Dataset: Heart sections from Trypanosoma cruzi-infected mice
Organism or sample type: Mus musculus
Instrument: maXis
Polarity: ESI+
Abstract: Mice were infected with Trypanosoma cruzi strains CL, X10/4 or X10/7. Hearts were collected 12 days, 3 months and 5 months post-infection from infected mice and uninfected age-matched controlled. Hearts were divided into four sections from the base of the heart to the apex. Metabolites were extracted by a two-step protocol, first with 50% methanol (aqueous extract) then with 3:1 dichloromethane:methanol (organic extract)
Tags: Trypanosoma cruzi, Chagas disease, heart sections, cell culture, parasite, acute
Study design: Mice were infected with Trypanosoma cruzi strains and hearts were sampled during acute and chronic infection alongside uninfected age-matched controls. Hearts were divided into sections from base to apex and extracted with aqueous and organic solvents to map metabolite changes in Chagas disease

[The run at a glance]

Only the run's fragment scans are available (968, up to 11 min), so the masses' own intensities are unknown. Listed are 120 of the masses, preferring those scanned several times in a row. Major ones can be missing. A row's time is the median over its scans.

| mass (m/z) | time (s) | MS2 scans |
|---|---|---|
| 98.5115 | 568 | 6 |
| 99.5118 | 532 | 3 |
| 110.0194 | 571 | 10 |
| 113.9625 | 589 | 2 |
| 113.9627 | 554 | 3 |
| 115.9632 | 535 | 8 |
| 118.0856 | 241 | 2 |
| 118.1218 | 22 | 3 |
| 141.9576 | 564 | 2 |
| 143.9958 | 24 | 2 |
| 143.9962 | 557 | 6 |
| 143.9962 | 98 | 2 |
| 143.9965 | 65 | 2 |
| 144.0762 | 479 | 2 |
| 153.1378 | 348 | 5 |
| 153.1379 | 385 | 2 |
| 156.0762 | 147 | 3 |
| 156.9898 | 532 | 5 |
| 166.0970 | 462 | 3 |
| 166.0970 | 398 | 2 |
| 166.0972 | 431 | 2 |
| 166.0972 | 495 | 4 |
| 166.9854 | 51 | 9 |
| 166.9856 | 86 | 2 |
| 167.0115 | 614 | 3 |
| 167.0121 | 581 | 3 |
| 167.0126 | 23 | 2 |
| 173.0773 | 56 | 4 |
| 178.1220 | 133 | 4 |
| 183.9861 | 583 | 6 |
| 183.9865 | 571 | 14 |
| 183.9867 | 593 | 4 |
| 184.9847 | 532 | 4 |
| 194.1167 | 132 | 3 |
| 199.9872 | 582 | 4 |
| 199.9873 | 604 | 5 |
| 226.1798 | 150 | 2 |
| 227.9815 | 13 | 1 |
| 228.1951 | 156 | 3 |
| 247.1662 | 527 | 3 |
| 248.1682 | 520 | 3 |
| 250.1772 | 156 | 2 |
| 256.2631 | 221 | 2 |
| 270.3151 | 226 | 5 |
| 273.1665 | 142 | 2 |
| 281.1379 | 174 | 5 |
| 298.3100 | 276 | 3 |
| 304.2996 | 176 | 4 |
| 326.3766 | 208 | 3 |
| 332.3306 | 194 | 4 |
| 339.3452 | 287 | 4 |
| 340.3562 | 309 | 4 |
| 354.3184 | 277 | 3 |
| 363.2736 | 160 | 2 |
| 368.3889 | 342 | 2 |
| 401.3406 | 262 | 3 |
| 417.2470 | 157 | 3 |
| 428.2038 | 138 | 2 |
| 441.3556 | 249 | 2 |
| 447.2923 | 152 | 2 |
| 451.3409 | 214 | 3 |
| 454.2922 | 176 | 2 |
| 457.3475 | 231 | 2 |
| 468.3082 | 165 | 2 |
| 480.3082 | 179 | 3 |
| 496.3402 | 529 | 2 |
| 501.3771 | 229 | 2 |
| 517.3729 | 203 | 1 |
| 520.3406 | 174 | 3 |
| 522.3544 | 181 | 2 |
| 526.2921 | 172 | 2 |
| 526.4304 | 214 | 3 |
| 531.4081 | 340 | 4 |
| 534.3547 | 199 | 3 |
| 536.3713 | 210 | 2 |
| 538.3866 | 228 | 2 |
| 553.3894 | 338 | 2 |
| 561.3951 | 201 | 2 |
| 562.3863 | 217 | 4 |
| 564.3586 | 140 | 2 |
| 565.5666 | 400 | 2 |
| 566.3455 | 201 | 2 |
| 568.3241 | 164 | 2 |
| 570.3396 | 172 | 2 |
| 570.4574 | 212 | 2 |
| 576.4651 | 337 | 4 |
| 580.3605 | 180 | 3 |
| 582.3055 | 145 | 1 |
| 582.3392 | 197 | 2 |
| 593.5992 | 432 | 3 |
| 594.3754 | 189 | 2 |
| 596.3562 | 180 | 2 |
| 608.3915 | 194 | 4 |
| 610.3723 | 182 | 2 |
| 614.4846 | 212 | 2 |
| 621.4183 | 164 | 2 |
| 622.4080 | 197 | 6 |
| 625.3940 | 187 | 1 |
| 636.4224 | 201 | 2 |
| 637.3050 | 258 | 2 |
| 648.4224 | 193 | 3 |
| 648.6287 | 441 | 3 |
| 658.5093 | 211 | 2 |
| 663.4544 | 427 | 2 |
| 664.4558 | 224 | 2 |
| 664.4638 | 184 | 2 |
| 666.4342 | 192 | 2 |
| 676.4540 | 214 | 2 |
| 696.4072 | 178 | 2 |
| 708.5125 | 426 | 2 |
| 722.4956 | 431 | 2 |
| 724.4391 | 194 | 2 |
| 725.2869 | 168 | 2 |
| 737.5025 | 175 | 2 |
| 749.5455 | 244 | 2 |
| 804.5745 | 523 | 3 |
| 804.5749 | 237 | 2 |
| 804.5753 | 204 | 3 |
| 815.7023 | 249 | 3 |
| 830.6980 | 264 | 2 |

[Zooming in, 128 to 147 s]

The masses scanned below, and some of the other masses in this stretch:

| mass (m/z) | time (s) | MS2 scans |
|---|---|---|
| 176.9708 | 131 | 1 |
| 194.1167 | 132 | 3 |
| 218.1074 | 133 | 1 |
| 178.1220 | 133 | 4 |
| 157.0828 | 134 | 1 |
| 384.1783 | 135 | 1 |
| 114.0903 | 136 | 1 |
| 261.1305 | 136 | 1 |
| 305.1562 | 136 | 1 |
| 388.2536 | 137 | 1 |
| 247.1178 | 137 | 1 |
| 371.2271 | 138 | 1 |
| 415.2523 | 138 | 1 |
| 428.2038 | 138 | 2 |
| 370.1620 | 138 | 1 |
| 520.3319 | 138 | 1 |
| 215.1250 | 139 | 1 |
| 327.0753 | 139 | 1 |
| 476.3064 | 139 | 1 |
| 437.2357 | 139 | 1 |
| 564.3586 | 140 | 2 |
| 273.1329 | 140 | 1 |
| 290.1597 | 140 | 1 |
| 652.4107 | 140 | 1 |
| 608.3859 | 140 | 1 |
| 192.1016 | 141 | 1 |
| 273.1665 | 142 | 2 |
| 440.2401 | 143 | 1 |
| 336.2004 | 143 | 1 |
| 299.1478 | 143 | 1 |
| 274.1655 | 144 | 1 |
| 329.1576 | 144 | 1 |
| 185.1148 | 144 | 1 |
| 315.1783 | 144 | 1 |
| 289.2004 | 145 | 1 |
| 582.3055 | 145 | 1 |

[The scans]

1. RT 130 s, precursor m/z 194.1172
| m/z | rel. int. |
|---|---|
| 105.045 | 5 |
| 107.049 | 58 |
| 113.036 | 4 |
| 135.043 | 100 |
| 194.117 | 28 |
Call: Ion formula C11H16NO2+; adduct and structure open.
Structure candidates, most likely first:
  (4-carboxyphenyl)methyl-trimethylazanium, C[N+](C)(C)Cc1ccc(C(=O)O)cc1 as [M]+, p=14%
  2-phenyl-2-(trimethylazaniumyl)acetate, C[N+](C)(C)C(C(=O)[O-])c1ccccc1 as [M+H]+, p=3%
  C[N+](C)(C)CC(=O)c1ccc(O)cc1 as [M]+ (in silico), p=3%
  something else, p=80%
Peak formulas, by exact mass:
  194.117 C11H16NO2+ precursor
  135.043 C8H7O2+ loss of C3H9N
  107.049 C7H7O+ loss of C4H9NO

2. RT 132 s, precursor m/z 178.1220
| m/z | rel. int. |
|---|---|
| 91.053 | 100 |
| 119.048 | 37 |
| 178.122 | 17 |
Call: Ion formula C11H16NO+; adduct and structure open.
Structure candidates for C11H16NO [M]+, most likely first:
  (2-formylphenyl)methyl-trimethylazanium, C[N+](C)(C)Cc1ccccc1C=O, p=38%
  (4-formylphenyl)methyl-trimethylazanium, C[N+](C)(C)Cc1ccc(C=O)cc1, p=25%
  trimethyl-(2-oxo-1-phenylethyl)azanium, C[N+](C)(C)C(C=O)c1ccccc1, p=5%
  trimethyl(phenacyl)azanium, C[N+](C)(C)CC(=O)c1ccccc1, p=5%
  something else, p=27%
Peak formulas, by exact mass:
  178.122 C11H16NO+ precursor
  119.048 C8H7O+ loss of C3H9N
  91.053 C7H7+ loss of C4H9NO

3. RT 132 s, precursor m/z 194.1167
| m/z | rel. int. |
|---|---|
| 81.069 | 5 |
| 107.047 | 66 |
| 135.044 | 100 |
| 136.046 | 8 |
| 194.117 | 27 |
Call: Ion formula C11H16NO2+; adduct and structure open.
Peak formulas, by exact mass:
  194.117 C11H16NO2+ precursor
  135.044 C8H7O2+ loss of C3H9N
  107.047 C7H7O+ loss of C4H9NO
  81.069 C6H9+ loss of C5H7NO2

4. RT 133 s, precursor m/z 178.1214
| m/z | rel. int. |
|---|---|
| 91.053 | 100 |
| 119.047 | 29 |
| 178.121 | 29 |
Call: Ion formula C11H16NO+; adduct and structure open.
Structure candidates for C11H16NO [M]+, most likely first:
  (2-formylphenyl)methyl-trimethylazanium, C[N+](C)(C)Cc1ccccc1C=O, p=38%
  (4-formylphenyl)methyl-trimethylazanium, C[N+](C)(C)Cc1ccc(C=O)cc1, p=25%
  trimethyl-(2-oxo-1-phenylethyl)azanium, C[N+](C)(C)C(C=O)c1ccccc1, p=5%
  trimethyl(phenacyl)azanium, C[N+](C)(C)CC(=O)c1ccccc1, p=5%
  something else, p=27%
Peak formulas, by exact mass:
  178.121 C11H16NO+ precursor
  119.047 C8H7O+ loss of C3H9N
  91.053 C7H7+ loss of C4H9NO

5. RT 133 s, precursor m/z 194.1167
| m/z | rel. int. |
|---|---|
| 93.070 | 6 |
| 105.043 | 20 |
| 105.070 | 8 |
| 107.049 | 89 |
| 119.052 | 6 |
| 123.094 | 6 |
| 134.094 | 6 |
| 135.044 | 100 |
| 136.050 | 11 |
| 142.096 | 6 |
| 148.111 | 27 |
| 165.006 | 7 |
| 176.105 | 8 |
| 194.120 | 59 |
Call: Mass differences fit CH2O2 to 148.111. Tentative formulas, best first: C11H16NO2+ 0.88. Top candidate: [M+H]+ of C11H15NO2. Assuming C11H16NO2+: fragment formulas: 176.105 C11H14NO+, 148.111 C10H14N+, 135.044 C8H7O2+, 134.094 C9H12N+, 107.049 C7H7O+, 105.070 C8H9+, 93.070 C7H9+. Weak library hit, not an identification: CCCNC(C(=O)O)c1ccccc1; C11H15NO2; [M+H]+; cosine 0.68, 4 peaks.

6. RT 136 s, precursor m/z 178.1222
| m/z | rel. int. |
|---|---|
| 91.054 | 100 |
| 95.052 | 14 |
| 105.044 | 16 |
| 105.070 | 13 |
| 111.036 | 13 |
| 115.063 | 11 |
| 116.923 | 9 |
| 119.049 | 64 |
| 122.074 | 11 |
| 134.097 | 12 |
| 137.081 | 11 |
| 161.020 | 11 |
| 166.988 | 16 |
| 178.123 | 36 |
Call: Likely formula C11H15NO ([M+H]+, ion C11H16NO+).
Peak formulas, by exact mass:
  178.123 C11H16NO+ precursor
  134.097 C9H12N+ loss of C2H4O
  119.049 C8H7O+ loss of C3H9N
  105.070 C8H9+ loss of C3H7NO
  91.054 C7H7+ loss of C4H9NO

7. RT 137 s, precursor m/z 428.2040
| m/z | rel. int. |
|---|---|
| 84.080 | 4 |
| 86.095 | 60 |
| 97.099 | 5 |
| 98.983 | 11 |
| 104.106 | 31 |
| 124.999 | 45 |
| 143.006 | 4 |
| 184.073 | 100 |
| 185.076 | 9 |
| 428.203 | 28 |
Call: Likely the lipid LPC 9:1;O2 (C17H34NO9P, [M+H]+).
Peak formulas, by exact mass:
  428.203 C17H35NO9P+ precursor
  184.073 C5H15NO4P+
  124.999 C2H6O4P+
  104.106 C5H14NO+
  98.983 H4O4P+
  97.099 C7H13+
  86.095 C5H12N+
  84.080 C5H10N+

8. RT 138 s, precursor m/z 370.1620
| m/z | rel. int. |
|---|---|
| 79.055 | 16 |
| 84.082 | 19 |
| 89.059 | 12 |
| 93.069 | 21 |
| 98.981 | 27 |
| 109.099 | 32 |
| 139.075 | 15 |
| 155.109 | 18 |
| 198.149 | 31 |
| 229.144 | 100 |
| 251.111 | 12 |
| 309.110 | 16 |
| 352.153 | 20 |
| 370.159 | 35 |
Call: Mass differences fit C2H8NO4P to 229.144. By mass alone: 89.059 C4H9O2+, 79.055 C6H7+. Formula: undetermined. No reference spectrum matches.

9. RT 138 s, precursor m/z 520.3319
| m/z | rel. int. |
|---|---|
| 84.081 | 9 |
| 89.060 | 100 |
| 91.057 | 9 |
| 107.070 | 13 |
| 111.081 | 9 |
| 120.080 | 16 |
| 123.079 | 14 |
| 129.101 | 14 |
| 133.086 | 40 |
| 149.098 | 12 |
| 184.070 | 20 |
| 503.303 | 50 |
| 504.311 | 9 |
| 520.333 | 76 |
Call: Likely undecaethylene glycol, OCCOCCOCCOCCOCCOCCOCCOCCOCCOCCOCCO (C22H46O12, [M+NH4]+). Class: Organooxygen compounds.
Structure candidates for C22H46O12 [M+NH4]+, most likely first:
  undecaethylene glycol, OCCOCCOCCOCCOCCOCCOCCOCCOCCOCCOCCO, p=83%
  something else, p=17%
Peak formulas, by exact mass:
  520.333 C22H50NO12+ precursor
  503.303 C22H47O12+ loss of NH3
  133.086 C6H13O3+
  123.079 C8H11O+
  111.081 C7H11O+
  107.070 C4H11O3+
  89.060 C4H9O2+

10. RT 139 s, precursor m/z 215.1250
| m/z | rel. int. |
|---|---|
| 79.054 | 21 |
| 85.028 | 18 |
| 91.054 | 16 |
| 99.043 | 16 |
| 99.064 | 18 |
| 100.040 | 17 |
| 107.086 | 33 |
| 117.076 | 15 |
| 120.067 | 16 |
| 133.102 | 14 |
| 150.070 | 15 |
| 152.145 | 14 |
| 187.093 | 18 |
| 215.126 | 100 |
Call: Mass differences fit C2H4 to 187.093. Formula: undetermined. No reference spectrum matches.

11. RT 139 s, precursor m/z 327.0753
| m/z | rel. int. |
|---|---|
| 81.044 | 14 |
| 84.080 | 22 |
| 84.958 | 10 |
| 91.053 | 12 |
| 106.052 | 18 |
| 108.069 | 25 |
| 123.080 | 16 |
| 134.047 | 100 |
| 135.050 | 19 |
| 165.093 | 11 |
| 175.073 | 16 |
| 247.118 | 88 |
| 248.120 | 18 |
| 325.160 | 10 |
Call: Mass differences fit SO3 to 247.118. By mass alone: 84.080 C5H10N+. Tentative formulas, best first: C12H15N4O5S+ 0.29. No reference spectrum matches.

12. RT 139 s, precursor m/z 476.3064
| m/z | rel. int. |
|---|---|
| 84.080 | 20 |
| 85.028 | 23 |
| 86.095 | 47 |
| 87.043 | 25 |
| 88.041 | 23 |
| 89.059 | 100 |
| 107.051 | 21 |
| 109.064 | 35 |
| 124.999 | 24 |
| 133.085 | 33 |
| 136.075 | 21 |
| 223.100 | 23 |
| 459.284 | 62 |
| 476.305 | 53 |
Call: Ion formula probably C20H46NO11+.
Peak formulas, by exact mass:
  476.305 C20H46NO11+ precursor
  133.085 C6H13O3+
  109.064 C7H9O+
  89.059 C4H9O2+
  87.043 C4H7O2+
  85.028 C4H5O2+

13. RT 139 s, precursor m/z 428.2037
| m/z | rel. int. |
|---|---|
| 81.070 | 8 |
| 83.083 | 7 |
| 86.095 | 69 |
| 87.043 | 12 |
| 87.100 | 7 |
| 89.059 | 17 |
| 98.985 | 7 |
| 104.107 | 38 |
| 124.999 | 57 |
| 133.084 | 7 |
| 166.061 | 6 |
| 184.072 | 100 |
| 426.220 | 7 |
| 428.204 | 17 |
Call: Tentatively the lipid LPC 9:1;O2 (C17H34NO9P, [M+H]+).
Peak formulas, by exact mass:
  428.204 C17H35NO9P+ precursor
  184.072 C5H15NO4P+
  166.061 C5H13NO3P+
  133.084 C6H13O3+
  124.999 C2H6O4P+
  104.107 C5H14NO+
  98.985 H4O4P+
  89.059 C4H9O2+
  87.043 C4H7O2+
  86.095 C5H12N+
  81.070 C6H9+

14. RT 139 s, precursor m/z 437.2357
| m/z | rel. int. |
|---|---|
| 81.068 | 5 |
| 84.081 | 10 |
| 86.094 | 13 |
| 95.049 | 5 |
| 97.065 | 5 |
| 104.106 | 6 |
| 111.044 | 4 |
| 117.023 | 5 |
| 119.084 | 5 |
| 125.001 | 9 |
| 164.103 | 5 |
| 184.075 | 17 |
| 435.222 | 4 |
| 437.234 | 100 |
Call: By mass alone: 104.106 C5H14NO+, 84.081 C5H10N+. Formula: undetermined. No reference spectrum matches.

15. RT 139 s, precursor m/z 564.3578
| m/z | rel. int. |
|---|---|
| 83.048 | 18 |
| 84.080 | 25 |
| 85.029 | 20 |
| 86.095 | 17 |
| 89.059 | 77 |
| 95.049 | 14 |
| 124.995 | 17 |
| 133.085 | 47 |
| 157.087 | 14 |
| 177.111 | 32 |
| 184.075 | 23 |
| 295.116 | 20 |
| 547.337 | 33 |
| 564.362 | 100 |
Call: By mass alone: 89.059 C4H9O2+, 86.095 C5H12N+, 85.029 C4H5O2+, 84.080 C5H10N+. Formula: undetermined. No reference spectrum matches.

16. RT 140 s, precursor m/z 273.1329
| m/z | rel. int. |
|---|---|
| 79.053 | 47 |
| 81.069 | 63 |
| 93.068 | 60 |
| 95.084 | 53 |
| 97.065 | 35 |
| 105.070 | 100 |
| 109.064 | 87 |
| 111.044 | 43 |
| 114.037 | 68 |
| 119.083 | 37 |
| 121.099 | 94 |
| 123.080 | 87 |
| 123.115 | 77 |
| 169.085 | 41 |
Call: Mass differences fit C6H12O6 to 93.068. By mass alone: 105.070 C8H9+. Formula: undetermined. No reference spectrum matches.

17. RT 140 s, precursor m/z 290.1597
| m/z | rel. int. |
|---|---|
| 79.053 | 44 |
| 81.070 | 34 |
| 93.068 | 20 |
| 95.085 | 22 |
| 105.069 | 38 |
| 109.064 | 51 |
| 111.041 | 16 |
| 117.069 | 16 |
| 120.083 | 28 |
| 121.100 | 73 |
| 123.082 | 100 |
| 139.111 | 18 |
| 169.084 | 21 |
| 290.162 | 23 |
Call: Ion formula probably C13H24NO6+. A better scan would help confirm this.
Peak formulas, by exact mass:
  169.084 C9H13O3+ loss of C4H11NO3
  139.111 C9H15O+ loss of C4H9NO5
  121.100 C9H13+ loss of C4H11NO6
  117.069 C9H9+
  109.064 C7H9O+ loss of C6H15NO5
  105.069 C8H9+
  95.085 C7H11+ loss of C6H13NO6
  93.068 C7H9+ loss of C6H15NO6
  81.070 C6H9+
  79.053 C6H7+

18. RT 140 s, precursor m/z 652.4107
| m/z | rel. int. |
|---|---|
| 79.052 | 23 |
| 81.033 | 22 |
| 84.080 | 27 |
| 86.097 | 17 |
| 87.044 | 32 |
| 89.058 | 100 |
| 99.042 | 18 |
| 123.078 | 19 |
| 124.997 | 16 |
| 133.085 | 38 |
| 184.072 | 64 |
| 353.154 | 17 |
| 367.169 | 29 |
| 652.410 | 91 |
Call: By mass alone: 89.058 C4H9O2+, 87.044 C4H7O2+, 86.097 C5H12N+, 84.080 C5H10N+. Formula: undetermined. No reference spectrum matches.

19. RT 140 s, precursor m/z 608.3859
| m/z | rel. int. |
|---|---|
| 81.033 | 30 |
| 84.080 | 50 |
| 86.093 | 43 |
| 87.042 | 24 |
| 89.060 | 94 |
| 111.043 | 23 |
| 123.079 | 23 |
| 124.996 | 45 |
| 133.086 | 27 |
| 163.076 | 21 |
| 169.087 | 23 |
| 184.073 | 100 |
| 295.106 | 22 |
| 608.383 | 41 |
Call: By mass alone: 89.060 C4H9O2+, 84.080 C5H10N+. Formula: undetermined. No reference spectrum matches.

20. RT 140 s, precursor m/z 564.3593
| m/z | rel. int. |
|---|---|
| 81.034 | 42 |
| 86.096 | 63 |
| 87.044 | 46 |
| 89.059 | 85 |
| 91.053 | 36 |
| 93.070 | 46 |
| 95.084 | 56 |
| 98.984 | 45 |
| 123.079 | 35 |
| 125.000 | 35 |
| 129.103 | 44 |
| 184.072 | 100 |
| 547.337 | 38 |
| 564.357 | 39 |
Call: By mass alone: 129.103 C6H13N2O+, 93.070 C7H9+, 89.059 C4H9O2+, 87.044 C4H7O2+, 86.096 C5H12N+. Formula: undetermined. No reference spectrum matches.

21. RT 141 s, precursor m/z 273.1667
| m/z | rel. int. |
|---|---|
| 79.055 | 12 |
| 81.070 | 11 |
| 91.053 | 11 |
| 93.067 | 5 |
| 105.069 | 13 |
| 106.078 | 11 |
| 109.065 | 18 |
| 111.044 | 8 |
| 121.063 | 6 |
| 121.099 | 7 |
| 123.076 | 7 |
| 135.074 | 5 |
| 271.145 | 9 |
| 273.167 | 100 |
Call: By mass alone: 81.070 C6H9+, 79.055 C6H7+. Formula: undetermined. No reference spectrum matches.

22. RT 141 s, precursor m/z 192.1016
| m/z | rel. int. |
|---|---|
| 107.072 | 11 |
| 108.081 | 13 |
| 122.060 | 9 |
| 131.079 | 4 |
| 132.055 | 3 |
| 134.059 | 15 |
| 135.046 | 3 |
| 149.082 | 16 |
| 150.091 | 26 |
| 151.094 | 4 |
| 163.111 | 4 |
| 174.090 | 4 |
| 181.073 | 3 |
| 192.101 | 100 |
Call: Ion formula C11H14NO2+; adduct and structure open. Class: Pyridines and derivatives.
Peak formulas, by exact mass:
  192.101 C11H14NO2+ precursor
  174.090 C11H12NO+ loss of H2O
  150.091 C9H12NO+ loss of C2H2O
  134.059 C8H8NO+ loss of C3H6O
  122.060 C7H8NO+ loss of C4H6O
  108.081 C7H10N+ loss of C4H4O2

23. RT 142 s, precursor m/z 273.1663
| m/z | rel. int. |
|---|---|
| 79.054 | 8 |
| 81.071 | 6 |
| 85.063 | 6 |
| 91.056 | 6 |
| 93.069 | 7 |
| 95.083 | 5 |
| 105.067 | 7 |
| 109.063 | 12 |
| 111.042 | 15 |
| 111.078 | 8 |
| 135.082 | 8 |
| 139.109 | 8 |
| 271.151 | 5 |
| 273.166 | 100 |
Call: By mass alone: 81.071 C6H9+, 79.054 C6H7+. Formula: undetermined. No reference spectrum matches.

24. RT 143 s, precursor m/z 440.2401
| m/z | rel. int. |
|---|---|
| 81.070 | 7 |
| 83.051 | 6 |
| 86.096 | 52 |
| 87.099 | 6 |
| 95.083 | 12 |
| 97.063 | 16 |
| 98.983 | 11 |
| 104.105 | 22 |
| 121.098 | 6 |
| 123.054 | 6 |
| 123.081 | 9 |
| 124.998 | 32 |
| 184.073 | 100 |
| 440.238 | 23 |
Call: Ion formula probably C19H39NO8P+. Class: Glycerophospholipids.
Structure candidates, most likely first:
  CCCCCCC(=O)OC(COC(=O)CCC)COP(=O)([O-])OCC[N+](C)(C)C as [M+H]+, p=7%
  CCCCCC(=O)OC(COC(=O)CCCC)COP(=O)(O)OCC[N+](C)(C)C as [M]+, p=7%
  CCCCCC(=O)OCC(COP(=O)([O-])OCC[N+](C)(C)C)OC(=O)CCCC as [M+H]+ (in silico), p=3%
  something else, p=83%
Peak formulas, by exact mass:
  124.998 C2H6O4P+
  123.081 C8H11O+
  104.105 C5H14NO+
  98.983 H4O4P+
  97.063 C6H9O+
  86.096 C5H12N+
  81.070 C6H9+

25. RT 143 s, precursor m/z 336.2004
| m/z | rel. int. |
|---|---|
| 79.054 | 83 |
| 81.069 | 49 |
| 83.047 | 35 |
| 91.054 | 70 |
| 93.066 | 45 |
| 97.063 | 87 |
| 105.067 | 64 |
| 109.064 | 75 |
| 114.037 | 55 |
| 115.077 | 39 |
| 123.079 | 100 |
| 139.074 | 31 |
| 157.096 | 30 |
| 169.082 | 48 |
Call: Ion formula probably C15H30NO7+. The call may need more than this one scan.
Peak formulas, by exact mass:
  139.074 C8H11O2+
  123.079 C8H11O+
  109.064 C7H9O+
  97.063 C6H9O+
  91.054 C7H7+
  83.047 C5H7O+
  81.069 C6H9+
  79.054 C6H7+

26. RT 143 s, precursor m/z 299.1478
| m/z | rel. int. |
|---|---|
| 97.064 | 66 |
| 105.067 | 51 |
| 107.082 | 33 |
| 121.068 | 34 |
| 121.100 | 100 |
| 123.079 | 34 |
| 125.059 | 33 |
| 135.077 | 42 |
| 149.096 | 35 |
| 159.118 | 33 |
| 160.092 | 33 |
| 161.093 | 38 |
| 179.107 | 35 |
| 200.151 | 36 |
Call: Ion formula probably C15H23O6+. A better scan would help confirm this.

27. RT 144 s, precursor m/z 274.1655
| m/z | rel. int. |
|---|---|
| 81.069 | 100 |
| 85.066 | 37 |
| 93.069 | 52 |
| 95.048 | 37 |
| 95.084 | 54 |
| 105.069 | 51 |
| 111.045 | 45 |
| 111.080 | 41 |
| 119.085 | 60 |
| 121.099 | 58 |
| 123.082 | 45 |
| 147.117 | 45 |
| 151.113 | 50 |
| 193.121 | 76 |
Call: Tentative formulas, best first: C13H24NO5+ 0.50. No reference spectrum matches.

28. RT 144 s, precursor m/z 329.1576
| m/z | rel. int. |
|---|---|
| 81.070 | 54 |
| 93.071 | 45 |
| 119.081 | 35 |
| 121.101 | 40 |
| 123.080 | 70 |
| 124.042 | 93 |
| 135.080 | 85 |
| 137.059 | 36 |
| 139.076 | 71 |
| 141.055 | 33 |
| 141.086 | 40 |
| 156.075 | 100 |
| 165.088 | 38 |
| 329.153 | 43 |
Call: Ion formula probably C16H25O7+. A better scan would help confirm this.

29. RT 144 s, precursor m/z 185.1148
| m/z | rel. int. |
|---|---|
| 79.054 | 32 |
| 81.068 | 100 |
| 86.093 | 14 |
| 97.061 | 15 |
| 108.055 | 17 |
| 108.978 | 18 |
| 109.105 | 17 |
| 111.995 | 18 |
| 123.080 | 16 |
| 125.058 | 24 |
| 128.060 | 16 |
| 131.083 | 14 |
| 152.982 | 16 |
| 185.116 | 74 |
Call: Mass differences fit 3 H2O to 131.083. Formula: undetermined. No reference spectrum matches.

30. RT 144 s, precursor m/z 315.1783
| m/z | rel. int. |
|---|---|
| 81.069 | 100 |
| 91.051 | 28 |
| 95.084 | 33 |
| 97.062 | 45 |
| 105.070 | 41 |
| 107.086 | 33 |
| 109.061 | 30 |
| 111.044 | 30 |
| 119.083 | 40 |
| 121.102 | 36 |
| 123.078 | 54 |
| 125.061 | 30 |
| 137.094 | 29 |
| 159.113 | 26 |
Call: By mass alone: 121.102 C9H13+, 107.086 C8H11+, 105.070 C8H9+. Formula: undetermined. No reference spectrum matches.

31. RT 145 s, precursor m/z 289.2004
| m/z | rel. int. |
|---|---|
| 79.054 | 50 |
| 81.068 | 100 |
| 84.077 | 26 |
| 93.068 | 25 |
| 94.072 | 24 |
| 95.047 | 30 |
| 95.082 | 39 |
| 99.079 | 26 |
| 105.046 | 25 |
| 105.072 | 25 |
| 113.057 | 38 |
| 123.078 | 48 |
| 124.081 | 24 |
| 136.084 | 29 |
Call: Tentative formulas, best first: C15H29O5+ 0.16. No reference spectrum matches.

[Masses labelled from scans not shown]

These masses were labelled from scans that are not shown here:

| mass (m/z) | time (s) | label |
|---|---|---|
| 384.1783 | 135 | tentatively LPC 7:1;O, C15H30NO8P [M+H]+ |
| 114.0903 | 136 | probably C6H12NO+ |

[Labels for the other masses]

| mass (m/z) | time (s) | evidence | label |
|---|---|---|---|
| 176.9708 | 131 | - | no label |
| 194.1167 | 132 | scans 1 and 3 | C11H16NO2+ |
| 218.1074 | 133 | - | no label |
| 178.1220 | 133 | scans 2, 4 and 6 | probably C11H15NO [M+H]+ |
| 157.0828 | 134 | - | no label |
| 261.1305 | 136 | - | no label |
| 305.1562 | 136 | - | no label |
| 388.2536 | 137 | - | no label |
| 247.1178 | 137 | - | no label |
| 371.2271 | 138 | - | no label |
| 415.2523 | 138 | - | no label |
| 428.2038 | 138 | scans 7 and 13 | likely LPC 9:1;O2, C17H34NO9P [M+H]+ |
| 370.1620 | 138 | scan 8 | no label |
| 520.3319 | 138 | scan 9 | likely undecaethylene glycol, C22H46O12 [M+NH4]+, usually a lab contaminant |
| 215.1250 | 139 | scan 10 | no label |
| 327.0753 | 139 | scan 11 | no label |
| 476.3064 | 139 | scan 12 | tentatively C20H46NO11+, in a PEG-type series, so probably a contaminant |
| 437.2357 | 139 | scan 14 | no label |
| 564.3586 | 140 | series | probably a PEG-type polymer or detergent, one of a series with steps of C2H4O |
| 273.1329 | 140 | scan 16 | no label |
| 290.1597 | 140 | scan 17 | tentatively C13H24NO6+ |
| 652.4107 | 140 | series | probably a PEG-type polymer or detergent, one of a series with steps of C2H4O |
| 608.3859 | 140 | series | probably a PEG-type polymer or detergent, one of a series with steps of C2H4O |
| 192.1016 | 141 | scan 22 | C11H14NO2+ |
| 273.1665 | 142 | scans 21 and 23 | no label |
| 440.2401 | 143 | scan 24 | tentatively C19H39NO8P+ |
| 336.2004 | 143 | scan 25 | tentatively C15H30NO7+ |
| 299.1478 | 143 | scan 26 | tentatively C15H23O6+ |
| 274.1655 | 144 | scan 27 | no label |
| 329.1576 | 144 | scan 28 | tentatively C16H25O7+ |
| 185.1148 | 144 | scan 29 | no label |
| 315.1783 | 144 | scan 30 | no label |
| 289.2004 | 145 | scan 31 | no label |
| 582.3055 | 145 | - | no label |